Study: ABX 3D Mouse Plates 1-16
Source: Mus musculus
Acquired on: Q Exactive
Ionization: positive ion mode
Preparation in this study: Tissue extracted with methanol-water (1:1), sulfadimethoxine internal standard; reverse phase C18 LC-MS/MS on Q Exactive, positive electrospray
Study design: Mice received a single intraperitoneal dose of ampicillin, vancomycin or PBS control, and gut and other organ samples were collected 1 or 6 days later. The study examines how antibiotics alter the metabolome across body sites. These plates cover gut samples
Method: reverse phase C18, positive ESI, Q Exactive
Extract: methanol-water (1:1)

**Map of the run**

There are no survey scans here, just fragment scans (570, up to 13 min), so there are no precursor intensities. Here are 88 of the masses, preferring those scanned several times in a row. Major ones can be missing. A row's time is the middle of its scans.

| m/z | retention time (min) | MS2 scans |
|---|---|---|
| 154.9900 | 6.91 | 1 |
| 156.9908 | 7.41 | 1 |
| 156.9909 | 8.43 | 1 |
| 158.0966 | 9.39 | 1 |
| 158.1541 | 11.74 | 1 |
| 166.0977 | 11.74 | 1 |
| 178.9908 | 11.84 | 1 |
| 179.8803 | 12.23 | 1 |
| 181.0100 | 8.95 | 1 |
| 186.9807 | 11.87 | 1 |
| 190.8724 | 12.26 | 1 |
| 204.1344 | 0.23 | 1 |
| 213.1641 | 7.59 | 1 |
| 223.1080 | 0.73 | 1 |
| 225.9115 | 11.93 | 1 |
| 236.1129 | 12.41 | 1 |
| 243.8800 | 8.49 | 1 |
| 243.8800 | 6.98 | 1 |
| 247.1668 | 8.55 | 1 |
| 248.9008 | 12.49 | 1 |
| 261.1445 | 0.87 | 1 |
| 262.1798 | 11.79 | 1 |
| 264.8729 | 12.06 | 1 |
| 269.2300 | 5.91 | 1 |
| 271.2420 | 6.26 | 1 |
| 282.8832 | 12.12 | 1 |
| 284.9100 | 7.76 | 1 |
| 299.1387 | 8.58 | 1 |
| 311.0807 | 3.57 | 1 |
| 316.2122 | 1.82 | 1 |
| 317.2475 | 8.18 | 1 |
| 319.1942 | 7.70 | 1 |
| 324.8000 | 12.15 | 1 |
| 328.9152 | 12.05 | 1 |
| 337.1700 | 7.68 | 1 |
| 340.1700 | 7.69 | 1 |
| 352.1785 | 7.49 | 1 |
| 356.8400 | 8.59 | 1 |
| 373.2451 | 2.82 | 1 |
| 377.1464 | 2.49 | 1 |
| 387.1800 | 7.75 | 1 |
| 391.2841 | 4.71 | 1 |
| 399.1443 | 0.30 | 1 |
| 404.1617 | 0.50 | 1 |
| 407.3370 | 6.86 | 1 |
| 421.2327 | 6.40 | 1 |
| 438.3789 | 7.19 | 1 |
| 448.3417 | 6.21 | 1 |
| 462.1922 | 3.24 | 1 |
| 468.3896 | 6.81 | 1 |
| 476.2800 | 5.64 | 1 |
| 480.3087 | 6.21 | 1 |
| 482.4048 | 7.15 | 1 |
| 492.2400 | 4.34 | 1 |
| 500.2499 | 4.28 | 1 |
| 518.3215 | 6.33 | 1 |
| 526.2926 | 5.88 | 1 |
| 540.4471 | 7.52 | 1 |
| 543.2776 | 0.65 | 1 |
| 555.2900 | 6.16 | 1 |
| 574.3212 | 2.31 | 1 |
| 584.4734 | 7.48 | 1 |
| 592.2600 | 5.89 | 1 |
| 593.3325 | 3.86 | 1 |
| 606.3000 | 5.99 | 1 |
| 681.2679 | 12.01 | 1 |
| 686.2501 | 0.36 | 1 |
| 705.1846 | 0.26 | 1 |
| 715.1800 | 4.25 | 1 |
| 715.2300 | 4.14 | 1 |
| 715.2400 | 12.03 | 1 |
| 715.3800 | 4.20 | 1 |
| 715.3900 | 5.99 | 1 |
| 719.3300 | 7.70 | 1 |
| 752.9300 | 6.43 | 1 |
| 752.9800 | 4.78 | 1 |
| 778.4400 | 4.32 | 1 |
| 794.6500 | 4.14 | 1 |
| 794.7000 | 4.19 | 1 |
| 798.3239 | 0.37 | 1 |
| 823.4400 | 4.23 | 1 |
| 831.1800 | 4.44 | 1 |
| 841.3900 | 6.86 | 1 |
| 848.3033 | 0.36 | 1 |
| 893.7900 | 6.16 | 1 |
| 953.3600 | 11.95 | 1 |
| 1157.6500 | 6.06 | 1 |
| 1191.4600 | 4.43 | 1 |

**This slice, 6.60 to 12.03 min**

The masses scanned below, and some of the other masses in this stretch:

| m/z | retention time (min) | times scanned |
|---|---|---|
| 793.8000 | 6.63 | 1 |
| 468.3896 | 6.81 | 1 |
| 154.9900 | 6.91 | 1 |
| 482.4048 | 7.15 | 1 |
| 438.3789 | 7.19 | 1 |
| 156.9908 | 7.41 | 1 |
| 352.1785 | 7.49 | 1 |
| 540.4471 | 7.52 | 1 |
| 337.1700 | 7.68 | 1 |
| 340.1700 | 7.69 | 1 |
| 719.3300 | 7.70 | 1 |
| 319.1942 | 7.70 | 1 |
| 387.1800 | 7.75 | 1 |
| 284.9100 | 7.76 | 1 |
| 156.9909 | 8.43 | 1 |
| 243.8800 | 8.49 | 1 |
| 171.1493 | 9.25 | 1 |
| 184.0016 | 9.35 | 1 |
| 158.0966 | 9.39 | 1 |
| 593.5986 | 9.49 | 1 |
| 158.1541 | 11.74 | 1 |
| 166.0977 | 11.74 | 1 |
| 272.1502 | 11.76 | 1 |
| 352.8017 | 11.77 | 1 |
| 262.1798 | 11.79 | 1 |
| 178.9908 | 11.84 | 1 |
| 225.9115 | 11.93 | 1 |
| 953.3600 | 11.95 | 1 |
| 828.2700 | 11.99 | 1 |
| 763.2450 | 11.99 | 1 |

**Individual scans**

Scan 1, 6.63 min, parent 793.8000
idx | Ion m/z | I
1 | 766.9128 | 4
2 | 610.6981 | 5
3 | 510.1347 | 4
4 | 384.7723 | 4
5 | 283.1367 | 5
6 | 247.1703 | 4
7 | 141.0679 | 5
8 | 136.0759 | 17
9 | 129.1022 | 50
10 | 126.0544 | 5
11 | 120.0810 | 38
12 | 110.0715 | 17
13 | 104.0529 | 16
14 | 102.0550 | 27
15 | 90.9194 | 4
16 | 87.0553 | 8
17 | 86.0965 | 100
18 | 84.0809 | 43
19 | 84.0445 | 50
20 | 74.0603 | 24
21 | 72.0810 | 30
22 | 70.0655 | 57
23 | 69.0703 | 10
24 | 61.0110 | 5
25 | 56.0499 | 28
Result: Small ions: 136.0759 C8H10NO+, 129.1022 C6H13N2O+, 120.0810 C8H10N+, 110.0715 C5H8N3+, 102.0550 C4H8NO2+, 87.0553 C3H7N2O+, 86.0965 C5H12N+, 84.0809 C5H10N+, 84.0445 C4H6NO+, 74.0603 C3H8NO+, 72.0810 C4H10N+, 70.0655 C4H8N+, 69.0703 C5H9+, 56.0499 C3H6N+. Often a marker: 136.0759 (tyrosine immonium), 120.0810 (phenylalanine immonium), 110.0715 (histidine immonium); isomers are possible.

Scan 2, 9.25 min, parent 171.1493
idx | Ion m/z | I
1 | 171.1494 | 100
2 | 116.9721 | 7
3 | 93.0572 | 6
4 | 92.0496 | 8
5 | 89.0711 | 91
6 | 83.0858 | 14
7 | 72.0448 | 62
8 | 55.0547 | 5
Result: [M+H]+ of C9H18N2O; best candidate, uncertain: 3-Cyclohexyl-1,1-dimethylurea, CN(C)C(=O)NC1CCCCC1. Estimated probability 0.58.
Assigned peaks: 55.0547 = C4H7+; 72.0448 = C3H6NO+ (C6H13N lost); 83.0858 = C6H11+ (C3H8N2O lost); 89.0711 = C3H9N2O+ (C6H10 lost); 92.0496 = C6H6N+; 171.1494 = precursor
Possible structures for C9H18N2O [M+H]+ (probability): 3-Cyclohexyl-1,1-dimethylurea, CN(C)C(=O)NC1CCCCC1, p=58%; something else, p=42%

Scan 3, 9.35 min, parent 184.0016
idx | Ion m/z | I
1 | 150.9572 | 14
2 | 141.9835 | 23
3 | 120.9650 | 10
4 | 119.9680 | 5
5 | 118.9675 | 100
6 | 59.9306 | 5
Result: Likely inorganic or metal-containing ion. Estimated probability 0.80.

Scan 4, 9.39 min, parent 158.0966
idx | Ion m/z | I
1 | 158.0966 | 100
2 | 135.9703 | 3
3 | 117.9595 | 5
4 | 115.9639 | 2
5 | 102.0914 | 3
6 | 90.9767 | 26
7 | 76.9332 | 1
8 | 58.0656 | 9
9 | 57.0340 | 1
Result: Unassigned.

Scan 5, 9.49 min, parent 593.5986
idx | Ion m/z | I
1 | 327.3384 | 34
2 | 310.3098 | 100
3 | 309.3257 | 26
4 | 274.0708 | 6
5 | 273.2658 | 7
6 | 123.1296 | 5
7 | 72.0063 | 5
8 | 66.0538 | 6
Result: [M+H]+ of C38H76N2O2; a weak lead is CCCCCCCCCCCCCCCCCC(=O)NCCNC(=O)CCCCCCCCCCCCCCCCC or something close to it. Estimated probability 0.65. Likely class: Fatty Acyls.
Assigned peaks: 309.3257 = C20H41N2+; 310.3098 = C20H40NO+; 327.3384 = C20H43N2O+

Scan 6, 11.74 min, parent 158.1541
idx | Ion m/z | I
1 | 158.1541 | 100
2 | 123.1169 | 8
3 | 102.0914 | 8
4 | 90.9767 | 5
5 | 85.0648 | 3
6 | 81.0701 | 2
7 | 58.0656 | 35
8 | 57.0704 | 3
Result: Likely 2,2,6,6-Tetramethyl-4-piperidinol, CC1(C)CC(O)CC(C)(C)N1 (C9H19NO, [M+H]+). Estimated probability 0.77.
Assigned peaks: 57.0704 = C4H9+; 58.0656 = C3H8N+; 81.0701 = C6H9+; 85.0648 = C5H9O+ (C4H11N lost); 102.0914 = C5H12NO+ (C4H8 lost); 123.1169 = C9H15+ (H2O + NH3 lost); 158.1541 = precursor
Possible structures for C9H19NO [M+H]+ (probability): 2,2,6,6-Tetramethyl-4-piperidinol, CC1(C)CC(O)CC(C)(C)N1, p=77%; something else, p=23%

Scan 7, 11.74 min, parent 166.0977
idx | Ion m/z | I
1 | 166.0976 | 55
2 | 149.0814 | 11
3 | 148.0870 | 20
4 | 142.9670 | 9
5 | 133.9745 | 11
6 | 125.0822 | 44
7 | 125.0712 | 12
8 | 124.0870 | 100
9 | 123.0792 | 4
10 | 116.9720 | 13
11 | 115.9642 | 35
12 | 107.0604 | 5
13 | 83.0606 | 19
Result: Likely formula C8H11N3O ([M+H]+, ion C8H12N3O+). Estimated probability 0.86.
Assigned peaks: 83.0606 = C4H7N2+ (C4H5NO lost); 107.0604 = C6H7N2+ (C2H5NO lost); 124.0870 = C6H10N3+ (C2H2O lost); 125.0712 = C6H9N2O+ (C2H3N lost); 148.0870 = C8H10N3+ (H2O lost); 166.0976 = precursor
Possible structures for C8H11N3O [M+H]+ (probability): N-(2,5-dimethylpyrimidin-4-yl)acetamide, CC(=O)Nc1nc(C)ncc1C (in silico), p=9%; CC(=O)Nc1cnc(C)nc1C (in silico), p=4%; CC(=O)Nc1nc(C)cnc1C (in silico), p=4%; something else, p=83%

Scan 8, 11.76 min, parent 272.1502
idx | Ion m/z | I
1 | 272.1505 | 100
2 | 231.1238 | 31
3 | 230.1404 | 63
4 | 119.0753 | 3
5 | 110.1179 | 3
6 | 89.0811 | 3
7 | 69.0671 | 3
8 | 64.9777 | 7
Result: Tentative composition C14H18N5O+. A better scan would help confirm this. Estimated probability 0.71.
Assigned peaks: 230.1404 = C12H16N5+ (C2H2O lost); 231.1238 = C12H15N4O+ (C2H3N lost); 272.1505 = precursor

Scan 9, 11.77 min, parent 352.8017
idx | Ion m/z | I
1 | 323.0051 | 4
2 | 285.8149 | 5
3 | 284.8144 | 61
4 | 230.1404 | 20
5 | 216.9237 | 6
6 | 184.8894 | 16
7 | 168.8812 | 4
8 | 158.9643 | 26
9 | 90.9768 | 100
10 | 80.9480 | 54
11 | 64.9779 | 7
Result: Likely inorganic or metal-containing ion. Estimated probability 0.80.

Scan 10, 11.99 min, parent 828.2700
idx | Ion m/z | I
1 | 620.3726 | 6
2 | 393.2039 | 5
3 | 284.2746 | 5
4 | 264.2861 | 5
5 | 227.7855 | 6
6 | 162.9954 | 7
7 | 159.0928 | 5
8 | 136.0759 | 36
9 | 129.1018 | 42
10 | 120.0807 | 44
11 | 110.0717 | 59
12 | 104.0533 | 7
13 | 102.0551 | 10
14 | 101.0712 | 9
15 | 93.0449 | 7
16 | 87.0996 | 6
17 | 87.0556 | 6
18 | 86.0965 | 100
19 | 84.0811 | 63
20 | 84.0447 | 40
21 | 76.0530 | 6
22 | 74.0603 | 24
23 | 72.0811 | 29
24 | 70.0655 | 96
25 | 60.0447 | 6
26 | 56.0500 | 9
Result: Small ions: 136.0759 C8H10NO+, 120.0807 C8H10N+, 102.0551 C4H8NO2+, 101.0712 C4H9N2O+, 93.0449 C5H5N2+, 87.0556 C3H7N2O+, 86.0965 C5H12N+, 84.0811 C5H10N+, 84.0447 C4H6NO+, 74.0603 C3H8NO+, 72.0811 C4H10N+, 70.0655 C4H8N+, 60.0447 C2H6NO+, 56.0500 C3H6N+. Often a marker: 136.0759 (tyrosine immonium), 120.0807 (phenylalanine immonium), 86.0965 (leucine or isoleucine immonium); isomers are possible.

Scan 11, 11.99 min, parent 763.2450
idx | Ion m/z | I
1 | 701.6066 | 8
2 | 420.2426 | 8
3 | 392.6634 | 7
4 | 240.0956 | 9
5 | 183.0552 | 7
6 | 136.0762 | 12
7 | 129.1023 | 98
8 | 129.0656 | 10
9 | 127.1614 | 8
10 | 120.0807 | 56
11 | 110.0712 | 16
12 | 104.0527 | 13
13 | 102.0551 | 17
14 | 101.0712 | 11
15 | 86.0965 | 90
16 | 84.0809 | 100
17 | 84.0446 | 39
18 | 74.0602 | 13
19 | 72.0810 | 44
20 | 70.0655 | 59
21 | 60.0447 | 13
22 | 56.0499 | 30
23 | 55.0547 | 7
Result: Small ions: 136.0762 C8H10NO+, 129.1023 C6H13N2O+, 129.0656 C5H9N2O2+, 120.0807 C8H10N+, 110.0712 C5H8N3+, 102.0551 C4H8NO2+, 101.0712 C4H9N2O+, 86.0965 C5H12N+, 84.0809 C5H10N+, 84.0446 C4H6NO+, 74.0602 C3H8NO+, 72.0810 C4H10N+, 70.0655 C4H8N+, 60.0447 C2H6NO+, 56.0499 C3H6N+, 55.0547 C4H7+. Often a marker: 120.0807 (phenylalanine immonium), 110.0712 (histidine immonium), 86.0965 (leucine or isoleucine immonium); isomers are possible.

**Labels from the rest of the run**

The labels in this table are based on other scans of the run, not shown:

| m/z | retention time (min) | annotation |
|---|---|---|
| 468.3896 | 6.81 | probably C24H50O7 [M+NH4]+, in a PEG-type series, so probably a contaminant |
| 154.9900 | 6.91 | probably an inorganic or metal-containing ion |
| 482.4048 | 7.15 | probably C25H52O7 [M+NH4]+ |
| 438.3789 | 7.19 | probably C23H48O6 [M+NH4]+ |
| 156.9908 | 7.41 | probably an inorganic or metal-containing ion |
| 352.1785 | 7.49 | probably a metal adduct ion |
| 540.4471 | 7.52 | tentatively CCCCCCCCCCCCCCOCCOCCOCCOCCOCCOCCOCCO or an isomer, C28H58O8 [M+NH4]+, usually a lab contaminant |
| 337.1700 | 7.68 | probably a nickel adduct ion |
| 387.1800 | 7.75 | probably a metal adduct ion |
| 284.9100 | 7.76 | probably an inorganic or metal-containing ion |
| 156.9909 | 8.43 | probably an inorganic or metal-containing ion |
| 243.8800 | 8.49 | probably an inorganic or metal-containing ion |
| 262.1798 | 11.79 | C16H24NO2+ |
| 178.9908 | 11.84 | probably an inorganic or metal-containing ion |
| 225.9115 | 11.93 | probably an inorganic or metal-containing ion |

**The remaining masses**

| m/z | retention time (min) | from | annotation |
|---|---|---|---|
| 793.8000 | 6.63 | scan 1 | unassigned |
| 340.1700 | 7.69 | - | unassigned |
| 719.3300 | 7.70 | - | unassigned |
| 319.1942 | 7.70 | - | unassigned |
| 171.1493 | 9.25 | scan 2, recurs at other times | tentatively 3-Cyclohexyl-1,1-dimethylurea, C9H18N2O [M+H]+ (perhaps background, or a peak's tail) |
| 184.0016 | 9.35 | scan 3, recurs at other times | probably an inorganic or metal-containing ion (perhaps background, or a peak's tail) |
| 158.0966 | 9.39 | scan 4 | unassigned |
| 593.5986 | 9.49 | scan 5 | tentatively CCCCCCCCCCCCCCCCCC(=O)NCCNC(=O)CCCCCCCCCCCCCCCCC or an isomer, C38H76N2O2 [M+H]+, usually a lab contaminant |
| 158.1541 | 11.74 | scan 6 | likely 2,2,6,6-Tetramethyl-4-piperidinol, C9H19NO [M+H]+, usually a lab contaminant |
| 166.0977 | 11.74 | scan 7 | probably C8H11N3O [M+H]+ |
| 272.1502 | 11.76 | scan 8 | tentatively C14H18N5O+ |
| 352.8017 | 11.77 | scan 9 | probably an inorganic or metal-containing ion |
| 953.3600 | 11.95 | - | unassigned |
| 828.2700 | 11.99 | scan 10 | unassigned |
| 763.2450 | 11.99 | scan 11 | unassigned |